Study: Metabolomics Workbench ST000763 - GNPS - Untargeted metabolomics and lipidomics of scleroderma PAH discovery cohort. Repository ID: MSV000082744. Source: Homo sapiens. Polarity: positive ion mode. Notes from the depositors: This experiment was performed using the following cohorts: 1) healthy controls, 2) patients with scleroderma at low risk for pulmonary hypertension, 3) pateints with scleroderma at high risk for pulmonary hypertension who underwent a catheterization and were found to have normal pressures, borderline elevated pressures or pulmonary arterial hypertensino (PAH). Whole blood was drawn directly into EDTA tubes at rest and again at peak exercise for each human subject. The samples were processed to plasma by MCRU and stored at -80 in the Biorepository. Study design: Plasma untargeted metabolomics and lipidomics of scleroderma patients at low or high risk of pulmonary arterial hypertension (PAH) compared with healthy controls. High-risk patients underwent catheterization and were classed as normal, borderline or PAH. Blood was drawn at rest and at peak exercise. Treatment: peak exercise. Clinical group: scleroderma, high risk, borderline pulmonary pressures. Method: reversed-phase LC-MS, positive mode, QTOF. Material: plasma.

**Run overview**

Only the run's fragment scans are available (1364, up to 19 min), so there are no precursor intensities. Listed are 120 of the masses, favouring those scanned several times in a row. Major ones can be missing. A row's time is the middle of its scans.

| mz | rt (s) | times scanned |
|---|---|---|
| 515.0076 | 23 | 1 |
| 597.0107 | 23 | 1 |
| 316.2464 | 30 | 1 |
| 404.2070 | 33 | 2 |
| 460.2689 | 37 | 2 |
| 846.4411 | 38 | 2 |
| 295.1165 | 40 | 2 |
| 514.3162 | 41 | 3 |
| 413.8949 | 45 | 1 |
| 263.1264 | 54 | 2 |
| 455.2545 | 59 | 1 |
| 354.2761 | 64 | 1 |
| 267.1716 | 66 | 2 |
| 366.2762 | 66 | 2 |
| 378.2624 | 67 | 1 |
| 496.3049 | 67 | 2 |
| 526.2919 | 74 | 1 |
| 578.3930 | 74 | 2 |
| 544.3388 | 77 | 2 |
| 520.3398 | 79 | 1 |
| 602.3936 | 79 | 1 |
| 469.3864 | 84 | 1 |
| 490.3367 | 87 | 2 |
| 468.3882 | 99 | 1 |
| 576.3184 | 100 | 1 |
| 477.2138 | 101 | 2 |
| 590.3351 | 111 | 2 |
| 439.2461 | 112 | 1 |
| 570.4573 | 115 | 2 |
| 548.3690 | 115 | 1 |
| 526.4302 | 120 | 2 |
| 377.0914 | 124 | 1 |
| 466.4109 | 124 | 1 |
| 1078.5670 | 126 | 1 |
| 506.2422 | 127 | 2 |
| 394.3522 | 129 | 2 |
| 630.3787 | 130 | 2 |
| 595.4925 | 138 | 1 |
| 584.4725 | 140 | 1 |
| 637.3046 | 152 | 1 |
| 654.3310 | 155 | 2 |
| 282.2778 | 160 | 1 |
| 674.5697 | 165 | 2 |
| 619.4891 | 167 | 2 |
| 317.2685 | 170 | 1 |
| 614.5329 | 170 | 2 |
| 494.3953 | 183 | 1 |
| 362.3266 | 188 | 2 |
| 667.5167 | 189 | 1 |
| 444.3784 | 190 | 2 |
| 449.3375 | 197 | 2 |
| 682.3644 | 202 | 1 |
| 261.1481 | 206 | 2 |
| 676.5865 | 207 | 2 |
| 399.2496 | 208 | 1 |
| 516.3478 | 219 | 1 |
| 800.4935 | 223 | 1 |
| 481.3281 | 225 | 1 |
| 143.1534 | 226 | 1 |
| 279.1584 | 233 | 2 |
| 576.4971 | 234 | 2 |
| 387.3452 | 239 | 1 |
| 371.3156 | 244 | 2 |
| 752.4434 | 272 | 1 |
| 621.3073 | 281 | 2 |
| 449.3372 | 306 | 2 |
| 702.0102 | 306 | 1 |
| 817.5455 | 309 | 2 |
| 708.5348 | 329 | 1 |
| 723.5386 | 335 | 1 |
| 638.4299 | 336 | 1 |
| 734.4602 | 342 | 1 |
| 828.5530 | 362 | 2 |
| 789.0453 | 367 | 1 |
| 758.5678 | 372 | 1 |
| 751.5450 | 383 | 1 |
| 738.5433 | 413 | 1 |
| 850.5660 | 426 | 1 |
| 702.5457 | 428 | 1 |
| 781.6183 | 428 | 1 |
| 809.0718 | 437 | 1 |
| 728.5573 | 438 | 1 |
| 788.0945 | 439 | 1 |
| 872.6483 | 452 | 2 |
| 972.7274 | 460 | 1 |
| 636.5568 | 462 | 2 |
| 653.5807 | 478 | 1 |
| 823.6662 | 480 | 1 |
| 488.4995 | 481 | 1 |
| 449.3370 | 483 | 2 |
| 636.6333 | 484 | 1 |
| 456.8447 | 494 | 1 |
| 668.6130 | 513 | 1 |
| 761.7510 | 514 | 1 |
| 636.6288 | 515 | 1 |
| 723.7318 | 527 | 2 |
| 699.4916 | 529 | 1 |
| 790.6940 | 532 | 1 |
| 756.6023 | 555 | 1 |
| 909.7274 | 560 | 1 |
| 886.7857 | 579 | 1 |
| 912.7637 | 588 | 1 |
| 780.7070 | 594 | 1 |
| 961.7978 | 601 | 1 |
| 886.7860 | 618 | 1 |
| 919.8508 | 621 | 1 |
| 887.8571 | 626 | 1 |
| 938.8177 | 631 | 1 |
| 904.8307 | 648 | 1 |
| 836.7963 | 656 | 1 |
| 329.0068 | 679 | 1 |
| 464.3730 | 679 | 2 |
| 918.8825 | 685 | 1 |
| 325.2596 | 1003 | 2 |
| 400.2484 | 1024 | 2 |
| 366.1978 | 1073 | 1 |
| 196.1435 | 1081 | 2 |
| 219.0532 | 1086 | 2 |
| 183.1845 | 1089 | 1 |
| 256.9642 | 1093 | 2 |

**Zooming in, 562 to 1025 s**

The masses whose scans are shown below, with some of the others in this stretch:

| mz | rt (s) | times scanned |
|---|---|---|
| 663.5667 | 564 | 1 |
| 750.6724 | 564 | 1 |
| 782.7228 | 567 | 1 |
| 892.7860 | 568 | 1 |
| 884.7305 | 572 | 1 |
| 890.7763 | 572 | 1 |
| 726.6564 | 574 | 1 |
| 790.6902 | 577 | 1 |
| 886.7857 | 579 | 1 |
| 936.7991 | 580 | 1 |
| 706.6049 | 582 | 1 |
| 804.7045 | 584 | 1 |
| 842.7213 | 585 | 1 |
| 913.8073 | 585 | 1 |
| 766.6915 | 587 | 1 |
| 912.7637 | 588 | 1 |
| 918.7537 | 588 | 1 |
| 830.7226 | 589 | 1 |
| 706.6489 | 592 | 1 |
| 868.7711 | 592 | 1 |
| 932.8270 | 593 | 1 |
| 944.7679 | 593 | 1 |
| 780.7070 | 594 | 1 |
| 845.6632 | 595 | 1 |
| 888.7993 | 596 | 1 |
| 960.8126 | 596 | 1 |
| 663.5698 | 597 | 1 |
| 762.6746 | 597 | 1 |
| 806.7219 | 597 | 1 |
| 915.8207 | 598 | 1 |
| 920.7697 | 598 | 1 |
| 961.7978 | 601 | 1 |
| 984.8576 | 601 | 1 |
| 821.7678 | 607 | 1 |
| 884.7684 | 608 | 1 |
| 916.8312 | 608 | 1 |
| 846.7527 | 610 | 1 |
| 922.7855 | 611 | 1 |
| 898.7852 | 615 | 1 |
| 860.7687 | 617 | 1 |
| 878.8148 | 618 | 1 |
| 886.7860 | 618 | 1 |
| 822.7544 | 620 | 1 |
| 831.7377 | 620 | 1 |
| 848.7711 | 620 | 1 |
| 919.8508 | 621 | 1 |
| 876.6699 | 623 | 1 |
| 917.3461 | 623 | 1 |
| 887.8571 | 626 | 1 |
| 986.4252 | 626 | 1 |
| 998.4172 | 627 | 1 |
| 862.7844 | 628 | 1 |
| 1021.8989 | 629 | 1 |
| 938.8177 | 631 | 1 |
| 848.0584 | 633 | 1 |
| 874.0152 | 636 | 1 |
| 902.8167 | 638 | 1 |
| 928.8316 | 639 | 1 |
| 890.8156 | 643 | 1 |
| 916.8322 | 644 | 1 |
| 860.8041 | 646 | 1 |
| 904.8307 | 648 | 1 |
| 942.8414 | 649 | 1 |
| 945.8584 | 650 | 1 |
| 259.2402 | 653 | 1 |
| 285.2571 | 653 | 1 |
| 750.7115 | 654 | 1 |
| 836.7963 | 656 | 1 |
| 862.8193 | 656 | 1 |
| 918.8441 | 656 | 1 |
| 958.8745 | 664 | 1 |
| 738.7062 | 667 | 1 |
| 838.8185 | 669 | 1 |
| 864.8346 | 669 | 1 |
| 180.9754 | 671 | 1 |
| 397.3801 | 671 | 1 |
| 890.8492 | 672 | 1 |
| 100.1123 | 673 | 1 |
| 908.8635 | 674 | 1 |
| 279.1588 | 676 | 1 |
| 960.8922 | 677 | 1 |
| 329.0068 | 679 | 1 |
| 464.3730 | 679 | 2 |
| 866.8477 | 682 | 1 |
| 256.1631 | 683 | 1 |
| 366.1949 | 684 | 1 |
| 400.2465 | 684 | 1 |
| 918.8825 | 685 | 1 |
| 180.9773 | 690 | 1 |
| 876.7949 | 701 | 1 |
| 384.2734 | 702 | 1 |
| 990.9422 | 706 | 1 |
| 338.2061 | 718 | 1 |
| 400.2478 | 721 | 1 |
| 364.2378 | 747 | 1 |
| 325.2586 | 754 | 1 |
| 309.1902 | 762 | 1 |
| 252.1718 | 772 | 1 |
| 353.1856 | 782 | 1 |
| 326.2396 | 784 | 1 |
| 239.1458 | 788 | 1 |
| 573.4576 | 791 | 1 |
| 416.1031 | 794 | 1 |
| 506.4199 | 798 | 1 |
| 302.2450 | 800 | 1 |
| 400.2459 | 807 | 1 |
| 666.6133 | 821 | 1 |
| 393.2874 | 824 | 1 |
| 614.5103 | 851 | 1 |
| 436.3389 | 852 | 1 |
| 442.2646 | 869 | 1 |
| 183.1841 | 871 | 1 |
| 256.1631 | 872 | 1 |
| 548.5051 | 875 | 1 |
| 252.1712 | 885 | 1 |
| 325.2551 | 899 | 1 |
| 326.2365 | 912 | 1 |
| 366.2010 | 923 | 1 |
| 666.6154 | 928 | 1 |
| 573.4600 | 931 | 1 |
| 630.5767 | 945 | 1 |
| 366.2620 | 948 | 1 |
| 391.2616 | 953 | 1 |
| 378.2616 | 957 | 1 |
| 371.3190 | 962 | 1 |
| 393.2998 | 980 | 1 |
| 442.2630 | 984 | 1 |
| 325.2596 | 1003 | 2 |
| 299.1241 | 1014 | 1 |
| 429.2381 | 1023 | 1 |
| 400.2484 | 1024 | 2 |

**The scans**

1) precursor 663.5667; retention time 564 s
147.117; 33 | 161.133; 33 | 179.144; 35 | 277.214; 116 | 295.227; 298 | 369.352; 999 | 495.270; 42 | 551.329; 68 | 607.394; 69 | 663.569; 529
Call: Ion C45H75O3+, likely [M+H]+ of C45H74O3; structure open. Likely class: Steroids and steroid derivatives.
Annotated peaks: 663.569: precursor; 369.352: C27H45+; 295.227: C18H31O3+
Chance of each structure for C45H74O3 [M+H]+: 0.14 CCCCCc1oc(CCCCCCC(=O)OC2CCC3(C)C(=CCC4C3CCC3(C)C(C(C)CCCC(C)C)CCC43)C2)c(C)c1C; 0.86 other

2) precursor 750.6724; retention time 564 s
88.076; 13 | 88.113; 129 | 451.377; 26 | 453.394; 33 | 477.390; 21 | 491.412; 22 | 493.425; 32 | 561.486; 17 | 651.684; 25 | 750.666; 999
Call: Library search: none. No confident formula. Low-mass fragments fit 88.113 C5H14N+, 88.076 C4H10NO+.

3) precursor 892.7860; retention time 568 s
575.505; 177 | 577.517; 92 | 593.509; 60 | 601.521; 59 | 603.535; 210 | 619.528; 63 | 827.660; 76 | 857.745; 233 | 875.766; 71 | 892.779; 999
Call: Best ion formula, uncertain: C55H104NO7+. What was isolated is the M+2 isotope of that ion.

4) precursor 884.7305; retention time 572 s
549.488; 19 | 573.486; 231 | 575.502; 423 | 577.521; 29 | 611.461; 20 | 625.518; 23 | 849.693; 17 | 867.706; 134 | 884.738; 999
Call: Best ion formula, uncertain: C55H98NO7+.
Annotated peaks: 884.738: precursor; 867.706: C55H95O7+ loss of NH3; 625.518: C41H69O4+; 577.521: C37H69O4+; 575.502: C37H67O4+; 573.486: C37H65O4+; 549.488: C35H65O4+

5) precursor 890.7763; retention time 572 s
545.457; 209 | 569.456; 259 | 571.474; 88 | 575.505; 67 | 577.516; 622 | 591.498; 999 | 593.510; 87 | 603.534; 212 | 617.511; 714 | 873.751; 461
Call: Best ion formula, uncertain: C55H104NO7+.
Annotated peaks: 873.751: C55H101O7+ loss of NH3; 617.511: C39H69O5+; 603.534: C39H71O4+; 591.498: C37H67O5+; 575.505: C37H67O4+; 545.457: C35H61O4+

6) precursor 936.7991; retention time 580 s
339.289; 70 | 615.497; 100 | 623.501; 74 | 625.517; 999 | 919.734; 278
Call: Ion C60H106NO6+, likely [M+NH4]+ of C60H102O6; structure open.
Annotated peaks: 625.517: C41H69O4+; 623.501: C41H67O4+; 615.497: C39H67O5+; 339.289: C21H39O3+

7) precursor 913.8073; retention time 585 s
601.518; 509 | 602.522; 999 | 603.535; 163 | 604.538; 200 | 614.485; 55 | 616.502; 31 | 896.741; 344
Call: Composition C58H106NO6+; not identified further. What was isolated is the M+1 isotope of that ion.

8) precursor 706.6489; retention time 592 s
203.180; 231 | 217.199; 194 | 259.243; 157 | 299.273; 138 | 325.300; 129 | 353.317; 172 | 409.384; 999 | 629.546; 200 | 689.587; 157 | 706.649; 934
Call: Ion C48H84NO2+, likely [M+NH4]+ of C48H80O2; structure open. A better scan would help confirm this.
Annotated peaks: 706.649: precursor; 409.384: C30H49+; 299.273: C22H35+; 259.243: C19H31+; 203.180: C15H23+
Chance of each structure for C48H80O2 [M+NH4]+: 0.33 CCCCCC=CCC=CCCCCCCCCCC(=O)OC1CCC2(C)C(=CCC3C2CCC2(C)C(C(C)C=CC(C)C(C)C)CCC32)C1; 0.05 C=C(C)C1CCC2(C)CCC3(C)C(CCC4C5(C)CCC(OC(=O)CCCCCCCC=CCC=CCCCCC)C(C)(C)C5CCC43C)C12; 0.03 SE 28:1/20:3, CCCCCC=CCC=CCC=CCCCCCCC(=O)OC1CCC2(C)C(=CCC3C2CCC2(C)C(C(C)CCC(C)C(C)C)CCC32)C1; 0.59 other

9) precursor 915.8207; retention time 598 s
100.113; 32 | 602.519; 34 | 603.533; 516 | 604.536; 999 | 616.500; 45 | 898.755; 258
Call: Best ion formula, uncertain: C58H108NO6+. What was isolated is the M+1 isotope of that ion.

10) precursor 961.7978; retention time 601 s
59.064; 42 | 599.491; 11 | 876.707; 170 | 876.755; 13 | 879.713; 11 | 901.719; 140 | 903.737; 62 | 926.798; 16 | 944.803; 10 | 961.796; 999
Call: Best ion formula, uncertain: C61H105N2O6+. This ion alone may not settle the call.
Annotated peaks: 961.796: precursor; 903.737: C58H97NO6+•; 901.719: C58H95NO6+•; 876.707: C56H94NO6+ loss of C5H11N

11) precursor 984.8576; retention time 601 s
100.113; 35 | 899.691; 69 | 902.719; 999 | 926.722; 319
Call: Best ion formula, uncertain: C60H115NNaO7+. This ion alone may not settle the call.

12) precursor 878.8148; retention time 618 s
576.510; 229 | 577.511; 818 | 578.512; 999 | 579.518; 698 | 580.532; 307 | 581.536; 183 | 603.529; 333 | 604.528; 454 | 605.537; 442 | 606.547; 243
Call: Composition C55H108NO6+; not identified further.

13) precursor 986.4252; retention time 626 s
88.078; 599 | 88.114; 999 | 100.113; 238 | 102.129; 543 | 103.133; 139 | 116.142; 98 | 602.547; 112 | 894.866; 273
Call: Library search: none. No confident formula. Low-mass fragments fit 102.129 C6H16N+, 100.113 C6H14N+.

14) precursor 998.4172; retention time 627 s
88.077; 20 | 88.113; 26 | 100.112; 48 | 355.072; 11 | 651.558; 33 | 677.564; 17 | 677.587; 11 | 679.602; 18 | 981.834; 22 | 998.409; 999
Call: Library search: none. No confident formula. Low-mass fragments fit 100.112 C6H14N+, 88.077 C4H10NO+.

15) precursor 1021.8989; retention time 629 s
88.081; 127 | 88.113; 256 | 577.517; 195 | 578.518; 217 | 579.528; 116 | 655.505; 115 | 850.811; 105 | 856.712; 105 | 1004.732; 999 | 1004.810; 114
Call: Best ion formula, uncertain: C66H118NO6+. What was isolated is the M+1 isotope of that ion.

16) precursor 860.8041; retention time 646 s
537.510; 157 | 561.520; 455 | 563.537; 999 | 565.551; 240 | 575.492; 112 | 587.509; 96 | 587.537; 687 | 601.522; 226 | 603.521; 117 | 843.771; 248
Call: Composition C55H106NO5+; not identified further. A better scan would help confirm this.

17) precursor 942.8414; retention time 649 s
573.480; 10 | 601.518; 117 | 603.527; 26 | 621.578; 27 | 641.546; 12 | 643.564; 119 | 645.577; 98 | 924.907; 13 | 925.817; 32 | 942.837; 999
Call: Best ion formula, uncertain: C60H110NO6+.

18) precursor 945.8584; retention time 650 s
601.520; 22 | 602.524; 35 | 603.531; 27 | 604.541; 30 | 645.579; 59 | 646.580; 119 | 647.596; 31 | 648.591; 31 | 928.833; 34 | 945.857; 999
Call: Best ion formula, uncertain: C59H113N2O6+. This ion alone may not settle the call.
Annotated peaks: 945.857: precursor; 928.833: C59H110NO6+ loss of NH3; 648.591: C41H78NO4+; 646.580: C41H76NO4+; 645.579: C37H77N2O6+; 603.531: C34H71N2O6+; 601.520: C39H69O4+

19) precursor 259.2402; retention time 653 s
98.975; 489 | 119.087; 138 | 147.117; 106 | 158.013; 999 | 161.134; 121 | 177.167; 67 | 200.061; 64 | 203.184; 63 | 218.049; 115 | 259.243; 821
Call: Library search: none. No confident formula.

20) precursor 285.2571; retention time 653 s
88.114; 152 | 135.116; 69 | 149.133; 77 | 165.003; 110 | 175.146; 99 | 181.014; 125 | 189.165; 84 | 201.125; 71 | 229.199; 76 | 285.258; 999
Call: Composition C21H33+; not identified further. A better scan would help confirm this.

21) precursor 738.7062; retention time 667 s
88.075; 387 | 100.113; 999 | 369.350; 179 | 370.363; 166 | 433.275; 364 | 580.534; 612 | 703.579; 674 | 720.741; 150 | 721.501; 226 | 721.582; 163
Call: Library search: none. No confident formula. Low-mass fragments fit 100.113 C6H14N+, 88.075 C4H10NO+.

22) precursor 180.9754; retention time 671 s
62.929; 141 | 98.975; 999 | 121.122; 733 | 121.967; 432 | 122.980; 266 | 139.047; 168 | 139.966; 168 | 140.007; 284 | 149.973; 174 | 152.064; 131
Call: Likely inorganic or metal-containing ion.

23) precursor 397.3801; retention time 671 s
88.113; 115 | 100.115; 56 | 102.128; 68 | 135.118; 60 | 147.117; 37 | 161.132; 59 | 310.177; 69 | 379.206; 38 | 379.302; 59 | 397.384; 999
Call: Best ion formula, uncertain: C29H49+. A better scan would help confirm this.

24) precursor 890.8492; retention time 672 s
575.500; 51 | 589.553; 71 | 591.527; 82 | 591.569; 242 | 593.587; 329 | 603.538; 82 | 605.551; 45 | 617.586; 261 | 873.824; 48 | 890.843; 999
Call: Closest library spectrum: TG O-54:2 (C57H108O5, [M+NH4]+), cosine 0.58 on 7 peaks; too weak to name it. No confident formula. Losses from the precursor: NH3 to 873.824.

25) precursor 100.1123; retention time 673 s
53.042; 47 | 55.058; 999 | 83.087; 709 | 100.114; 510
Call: Composition C6H14N+; not identified further.

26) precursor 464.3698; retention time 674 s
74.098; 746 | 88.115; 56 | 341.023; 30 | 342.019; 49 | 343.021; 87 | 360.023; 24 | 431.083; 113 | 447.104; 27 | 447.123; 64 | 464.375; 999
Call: Composition C28H50NO4+; not identified further. A better scan would help confirm this.

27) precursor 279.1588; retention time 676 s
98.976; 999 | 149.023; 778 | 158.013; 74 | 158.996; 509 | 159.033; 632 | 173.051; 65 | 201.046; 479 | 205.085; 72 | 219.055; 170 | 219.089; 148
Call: Probably not a sample metabolite as such: calcium adduct ion, CaC10H27N2O4+.

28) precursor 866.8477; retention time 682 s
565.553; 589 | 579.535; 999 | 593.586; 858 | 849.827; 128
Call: Best ion formula, uncertain: C55H112NO5+. A better scan would help confirm this.

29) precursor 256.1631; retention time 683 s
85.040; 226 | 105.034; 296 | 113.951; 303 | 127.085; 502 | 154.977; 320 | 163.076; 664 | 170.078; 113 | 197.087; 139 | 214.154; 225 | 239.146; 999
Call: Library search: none. No confident formula. Losses from the precursor: C2H2O to 214.154.

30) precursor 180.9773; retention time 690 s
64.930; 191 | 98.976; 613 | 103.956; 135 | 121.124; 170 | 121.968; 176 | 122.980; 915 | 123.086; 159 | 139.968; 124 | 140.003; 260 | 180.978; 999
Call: Likely inorganic or metal-containing ion.

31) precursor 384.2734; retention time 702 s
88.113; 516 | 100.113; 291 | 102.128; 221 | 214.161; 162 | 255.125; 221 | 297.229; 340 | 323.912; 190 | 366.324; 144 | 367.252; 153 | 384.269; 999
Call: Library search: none. Tentative formulas, best first: C21H38NO5+ 0.18. Low-mass fragments fit 102.128 C6H16N+, 100.113 C6H14N+, 88.113 C5H14N+.

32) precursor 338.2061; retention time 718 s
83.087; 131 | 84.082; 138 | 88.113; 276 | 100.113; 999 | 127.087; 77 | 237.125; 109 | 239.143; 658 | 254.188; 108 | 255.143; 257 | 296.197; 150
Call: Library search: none. No confident formula. Losses from the precursor: C2H2O to 296.197. Low-mass fragments fit 127.087 C6H11N2O+.

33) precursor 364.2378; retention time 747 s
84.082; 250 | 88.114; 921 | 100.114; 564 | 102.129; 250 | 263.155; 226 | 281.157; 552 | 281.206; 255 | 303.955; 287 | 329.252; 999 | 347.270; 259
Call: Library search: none. No confident formula. Low-mass fragments fit 84.082 C5H10N+. Possible markers: 84.082 (lysine or pipecolate immonium).

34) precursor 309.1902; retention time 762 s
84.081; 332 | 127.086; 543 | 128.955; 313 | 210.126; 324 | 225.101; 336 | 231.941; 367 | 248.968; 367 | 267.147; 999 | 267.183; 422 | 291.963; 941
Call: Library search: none. No confident formula. Low-mass fragments fit 84.081 C5H10N+. Possible markers: 84.081 (lysine or pipecolate immonium).

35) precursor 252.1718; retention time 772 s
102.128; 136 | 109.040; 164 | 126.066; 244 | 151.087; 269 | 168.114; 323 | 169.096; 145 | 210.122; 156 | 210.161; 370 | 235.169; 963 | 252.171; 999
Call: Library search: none. No confident formula. Low-mass fragments fit 126.066 C5H8N3O+, 109.040 C5H5N2O+, 102.128 C6H16N+.

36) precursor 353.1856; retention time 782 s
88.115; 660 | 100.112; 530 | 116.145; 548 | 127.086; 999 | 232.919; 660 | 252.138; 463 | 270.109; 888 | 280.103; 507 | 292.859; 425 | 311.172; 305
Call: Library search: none. No confident formula. Low-mass fragments fit 100.112 C6H14N+.

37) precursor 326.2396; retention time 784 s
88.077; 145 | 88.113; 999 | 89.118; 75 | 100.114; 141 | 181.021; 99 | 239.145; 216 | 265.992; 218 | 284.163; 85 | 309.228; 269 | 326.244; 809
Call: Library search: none. No confident formula. Low-mass fragments fit 88.113 C5H14N+, 88.077 C4H10NO+.

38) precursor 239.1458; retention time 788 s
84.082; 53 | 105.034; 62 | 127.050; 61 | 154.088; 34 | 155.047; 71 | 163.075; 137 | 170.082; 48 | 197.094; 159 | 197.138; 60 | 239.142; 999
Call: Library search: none. No confident formula.

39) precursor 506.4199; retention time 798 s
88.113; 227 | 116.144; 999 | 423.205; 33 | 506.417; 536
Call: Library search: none. Tentative formulas, best first: C31H56NO4+ 0.87. If right, neutral C31H55NO4, [M+H]+. If C31H56NO4+: assigned product ions: 116.144 C7H18N+, 88.113 C5H14N+.

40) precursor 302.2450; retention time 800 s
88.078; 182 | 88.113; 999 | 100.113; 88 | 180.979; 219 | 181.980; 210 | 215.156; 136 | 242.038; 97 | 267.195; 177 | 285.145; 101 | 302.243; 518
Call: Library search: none. No confident formula. Low-mass fragments fit 100.113 C6H14N+, 88.113 C5H14N+.

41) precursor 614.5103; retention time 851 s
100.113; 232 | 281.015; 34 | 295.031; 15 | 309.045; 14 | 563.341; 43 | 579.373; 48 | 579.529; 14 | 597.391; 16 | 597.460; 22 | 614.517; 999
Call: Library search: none. No confident formula. Low-mass fragments fit 100.113 C6H14N+.

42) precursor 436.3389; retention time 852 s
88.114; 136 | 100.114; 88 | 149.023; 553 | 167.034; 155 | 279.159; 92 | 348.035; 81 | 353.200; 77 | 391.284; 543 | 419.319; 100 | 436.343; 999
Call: Ion C26H46NO4+, likely [M+NH4]+ of C26H42O4; structure open. A better scan would help confirm this.
Annotated peaks: 436.343: precursor; 391.284: C24H39O4+ loss of C2H7N; 279.159: C16H23O4+ loss of C10H23N; 167.034: C8H7O4+; 149.023: C8H5O3+

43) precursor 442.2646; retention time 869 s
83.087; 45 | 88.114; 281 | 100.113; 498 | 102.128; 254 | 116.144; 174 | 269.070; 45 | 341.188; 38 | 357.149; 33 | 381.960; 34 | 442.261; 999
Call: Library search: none. No confident formula. Low-mass fragments fit 116.144 C7H18N+, 102.128 C6H16N+, 100.113 C6H14N+, 83.087 C6H11+.

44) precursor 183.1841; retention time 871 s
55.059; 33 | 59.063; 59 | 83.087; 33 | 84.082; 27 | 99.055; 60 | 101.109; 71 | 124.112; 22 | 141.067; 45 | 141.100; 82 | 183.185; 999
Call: Best ion formula, uncertain: C11H23N2+. A better scan would help confirm this.

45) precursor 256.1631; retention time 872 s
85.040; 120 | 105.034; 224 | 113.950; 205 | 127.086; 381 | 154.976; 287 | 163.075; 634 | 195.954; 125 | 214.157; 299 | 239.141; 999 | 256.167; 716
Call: Best ion formula, uncertain: C12H22N3O3+.
Annotated peaks: 256.167: precursor; 239.141: C12H19N2O3+ loss of NH3; 127.086: C6H11N2O+ loss of C6H11NO2; 105.034: C7H5O+; 85.040: C3H5N2O+ loss of C9H17NO2

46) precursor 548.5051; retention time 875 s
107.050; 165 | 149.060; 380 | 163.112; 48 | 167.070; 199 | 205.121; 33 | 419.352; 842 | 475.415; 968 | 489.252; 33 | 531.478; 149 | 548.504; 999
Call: Likely Irganox 1076, CCCCCCCCCCCCCCCCCCOC(=O)CCc1cc(C(C)(C)C)c(O)c(C(C)(C)C)c1 or a close isomer (C35H62O3, [M+NH4]+). Likely class: Fatty Acyls.
Annotated peaks: 548.504: precursor; 531.478: C35H63O3+ loss of NH3; 475.415: C31H55O3+ loss of C4H11N; 419.352: C27H47O3+ loss of C8H19N; 167.070: C9H11O3+; 163.112: C11H15O+; 149.060: C9H9O2+; 107.050: C7H7O+
Chance of each structure for C35H62O3 [M+NH4]+: 0.45 Irganox 1076, CCCCCCCCCCCCCCCCCCOC(=O)CCc1cc(C(C)(C)C)c(O)c(C(C)(C)C)c1; 0.03 octadecyl 3-(2,3-ditert-butyl-4-hydroxyphenyl)propanoate, CCCCCCCCCCCCCCCCCCOC(=O)CCc1ccc(O)c(C(C)(C)C)c1C(C)(C)C; 0.52 other

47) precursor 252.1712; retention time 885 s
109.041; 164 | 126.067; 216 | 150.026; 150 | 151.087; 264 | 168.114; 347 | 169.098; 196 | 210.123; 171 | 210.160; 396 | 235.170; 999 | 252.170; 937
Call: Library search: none. Tentative formulas, best first: C13H22N3O2+ 0.08.

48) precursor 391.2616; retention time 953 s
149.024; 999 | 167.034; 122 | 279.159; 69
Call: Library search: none. Tentative formulas, best first: C19H39N2O4S+ 0.24.

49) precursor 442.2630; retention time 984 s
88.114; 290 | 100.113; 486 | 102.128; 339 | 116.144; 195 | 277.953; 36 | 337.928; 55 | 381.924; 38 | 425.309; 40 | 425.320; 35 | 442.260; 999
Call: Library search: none. No confident formula. Low-mass fragments fit 116.144 C7H18N+, 102.128 C6H16N+, 100.113 C6H14N+.

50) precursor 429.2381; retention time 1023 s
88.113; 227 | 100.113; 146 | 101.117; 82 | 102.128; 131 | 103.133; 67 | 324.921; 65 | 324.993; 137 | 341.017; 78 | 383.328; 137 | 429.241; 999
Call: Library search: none. No confident formula. Low-mass fragments fit 102.128 C6H16N+, 100.113 C6H14N+, 88.113 C5H14N+.

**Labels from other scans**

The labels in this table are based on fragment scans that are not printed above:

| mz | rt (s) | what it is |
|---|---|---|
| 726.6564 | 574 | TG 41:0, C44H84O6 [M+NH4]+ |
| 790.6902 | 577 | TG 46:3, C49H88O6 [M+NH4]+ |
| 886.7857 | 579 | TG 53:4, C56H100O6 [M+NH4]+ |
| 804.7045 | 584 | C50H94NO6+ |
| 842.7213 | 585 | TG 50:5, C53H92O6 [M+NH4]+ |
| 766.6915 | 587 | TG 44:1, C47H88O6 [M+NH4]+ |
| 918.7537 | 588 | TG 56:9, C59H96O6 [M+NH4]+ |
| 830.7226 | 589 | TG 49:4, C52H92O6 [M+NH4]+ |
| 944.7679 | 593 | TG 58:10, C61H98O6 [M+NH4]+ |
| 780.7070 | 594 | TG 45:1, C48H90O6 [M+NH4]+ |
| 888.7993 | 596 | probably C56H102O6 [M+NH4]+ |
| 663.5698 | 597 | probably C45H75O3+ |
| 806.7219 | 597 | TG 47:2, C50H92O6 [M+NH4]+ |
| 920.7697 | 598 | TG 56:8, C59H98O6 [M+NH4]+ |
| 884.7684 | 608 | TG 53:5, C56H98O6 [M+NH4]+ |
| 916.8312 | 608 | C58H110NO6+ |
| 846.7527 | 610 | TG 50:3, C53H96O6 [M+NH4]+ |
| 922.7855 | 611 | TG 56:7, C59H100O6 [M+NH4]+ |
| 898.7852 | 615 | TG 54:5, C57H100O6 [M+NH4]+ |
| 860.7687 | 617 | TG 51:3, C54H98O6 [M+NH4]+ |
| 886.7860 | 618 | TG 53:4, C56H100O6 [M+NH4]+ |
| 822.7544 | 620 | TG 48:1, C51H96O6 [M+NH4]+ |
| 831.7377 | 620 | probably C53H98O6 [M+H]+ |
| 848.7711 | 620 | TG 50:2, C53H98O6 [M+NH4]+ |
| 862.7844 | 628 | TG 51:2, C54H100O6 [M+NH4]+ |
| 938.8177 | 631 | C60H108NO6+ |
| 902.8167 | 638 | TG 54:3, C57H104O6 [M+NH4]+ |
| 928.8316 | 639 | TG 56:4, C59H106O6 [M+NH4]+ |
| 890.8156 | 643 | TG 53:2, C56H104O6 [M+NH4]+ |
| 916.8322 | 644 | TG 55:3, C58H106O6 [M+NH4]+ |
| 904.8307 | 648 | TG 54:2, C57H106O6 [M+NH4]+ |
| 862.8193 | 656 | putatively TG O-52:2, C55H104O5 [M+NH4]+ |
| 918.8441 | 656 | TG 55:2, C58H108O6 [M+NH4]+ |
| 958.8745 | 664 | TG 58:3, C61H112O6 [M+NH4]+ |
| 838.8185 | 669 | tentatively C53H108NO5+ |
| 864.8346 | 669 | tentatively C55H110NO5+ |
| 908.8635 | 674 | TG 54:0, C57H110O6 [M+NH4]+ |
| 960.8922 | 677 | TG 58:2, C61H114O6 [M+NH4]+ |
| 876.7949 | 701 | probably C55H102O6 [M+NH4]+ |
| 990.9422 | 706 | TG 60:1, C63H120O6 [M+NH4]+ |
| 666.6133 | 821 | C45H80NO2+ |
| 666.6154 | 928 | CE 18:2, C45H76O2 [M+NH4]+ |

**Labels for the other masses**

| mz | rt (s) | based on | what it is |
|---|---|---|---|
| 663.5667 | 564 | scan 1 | probably C45H74O3 [M+H]+ |
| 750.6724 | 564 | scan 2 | no label |
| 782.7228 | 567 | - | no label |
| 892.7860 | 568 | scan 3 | perhaps an isotope peak of C55H104NO7+ |
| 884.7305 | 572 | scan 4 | tentatively C55H98NO7+ |
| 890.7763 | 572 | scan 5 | tentatively C55H104NO7+ |
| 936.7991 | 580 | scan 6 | probably C60H102O6 [M+NH4]+ |
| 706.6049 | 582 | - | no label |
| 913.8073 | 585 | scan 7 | perhaps an isotope peak of C58H106NO6+ |
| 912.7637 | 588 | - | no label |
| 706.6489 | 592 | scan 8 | probably C48H80O2 [M+NH4]+ |
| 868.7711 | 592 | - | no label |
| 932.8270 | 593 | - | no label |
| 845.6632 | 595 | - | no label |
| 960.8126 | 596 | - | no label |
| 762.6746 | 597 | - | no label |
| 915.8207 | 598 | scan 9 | perhaps an isotope peak of C58H108NO6+ |
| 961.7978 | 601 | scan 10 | tentatively C61H105N2O6+ |
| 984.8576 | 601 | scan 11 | tentatively C60H115NNaO7+ |
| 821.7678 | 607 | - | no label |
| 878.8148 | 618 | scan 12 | probably C55H108NO6+ |
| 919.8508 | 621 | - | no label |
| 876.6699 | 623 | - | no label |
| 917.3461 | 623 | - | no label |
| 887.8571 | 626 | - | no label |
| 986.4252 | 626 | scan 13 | no label |
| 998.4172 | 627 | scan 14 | no label |
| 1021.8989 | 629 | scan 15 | perhaps an isotope peak of C66H118NO6+ |
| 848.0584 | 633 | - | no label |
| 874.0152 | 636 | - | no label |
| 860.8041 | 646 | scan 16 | probably C55H106NO5+ |
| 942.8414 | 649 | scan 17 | perhaps an isotope peak of C60H110NO6+ |
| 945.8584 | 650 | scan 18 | tentatively C59H113N2O6+ |
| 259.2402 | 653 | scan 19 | no label |
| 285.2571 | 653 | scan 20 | probably C21H33+ |
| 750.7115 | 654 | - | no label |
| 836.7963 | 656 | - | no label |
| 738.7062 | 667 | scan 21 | no label |
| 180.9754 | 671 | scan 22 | probably an inorganic or metal-containing ion |
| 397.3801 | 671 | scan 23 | tentatively C29H49+ |
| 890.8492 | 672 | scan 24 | no label |
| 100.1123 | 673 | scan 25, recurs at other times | probably C6H14N+ (perhaps background, or a peak's tail) |
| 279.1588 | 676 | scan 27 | probably a calcium adduct ion |
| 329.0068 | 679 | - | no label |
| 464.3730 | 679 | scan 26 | probably C28H50NO4+ |
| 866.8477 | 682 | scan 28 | tentatively C55H112NO5+ |
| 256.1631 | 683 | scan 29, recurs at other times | no label (perhaps background, or a peak's tail) |
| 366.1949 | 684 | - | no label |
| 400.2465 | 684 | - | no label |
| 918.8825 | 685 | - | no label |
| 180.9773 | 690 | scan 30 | probably an inorganic or metal-containing ion |
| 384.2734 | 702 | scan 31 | no label |
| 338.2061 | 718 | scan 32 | no label |
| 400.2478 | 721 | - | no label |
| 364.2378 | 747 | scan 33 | no label |
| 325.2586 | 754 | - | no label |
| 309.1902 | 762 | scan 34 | no label |
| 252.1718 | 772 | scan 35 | no label |
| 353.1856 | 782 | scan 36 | no label |
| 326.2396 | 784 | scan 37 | no label |
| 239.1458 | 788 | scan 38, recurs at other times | no label (perhaps background, or a peak's tail) |
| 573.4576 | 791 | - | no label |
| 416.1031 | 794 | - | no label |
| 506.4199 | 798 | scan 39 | no label |
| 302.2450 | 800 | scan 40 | no label |
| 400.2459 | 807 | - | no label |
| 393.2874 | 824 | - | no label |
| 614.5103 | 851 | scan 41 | no label |
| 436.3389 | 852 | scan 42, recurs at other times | probably C26H42O4 [M+NH4]+ (perhaps background, or a peak's tail) |
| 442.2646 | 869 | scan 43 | no label |
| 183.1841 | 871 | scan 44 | tentatively C11H23N2+ |
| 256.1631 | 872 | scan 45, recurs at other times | tentatively C12H22N3O3+ (perhaps background, or a peak's tail) |
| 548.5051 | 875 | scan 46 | likely Irganox 1076 or an isomer, C35H62O3 [M+NH4]+, usually a lab contaminant |
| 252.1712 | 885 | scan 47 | no label |
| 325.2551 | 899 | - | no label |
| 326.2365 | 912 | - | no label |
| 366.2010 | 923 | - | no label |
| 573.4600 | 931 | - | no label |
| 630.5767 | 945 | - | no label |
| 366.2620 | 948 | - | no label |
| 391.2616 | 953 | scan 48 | no label |
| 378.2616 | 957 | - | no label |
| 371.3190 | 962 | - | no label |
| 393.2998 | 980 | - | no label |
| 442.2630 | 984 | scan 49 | no label |
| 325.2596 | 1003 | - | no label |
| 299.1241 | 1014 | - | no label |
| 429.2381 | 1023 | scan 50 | no label |
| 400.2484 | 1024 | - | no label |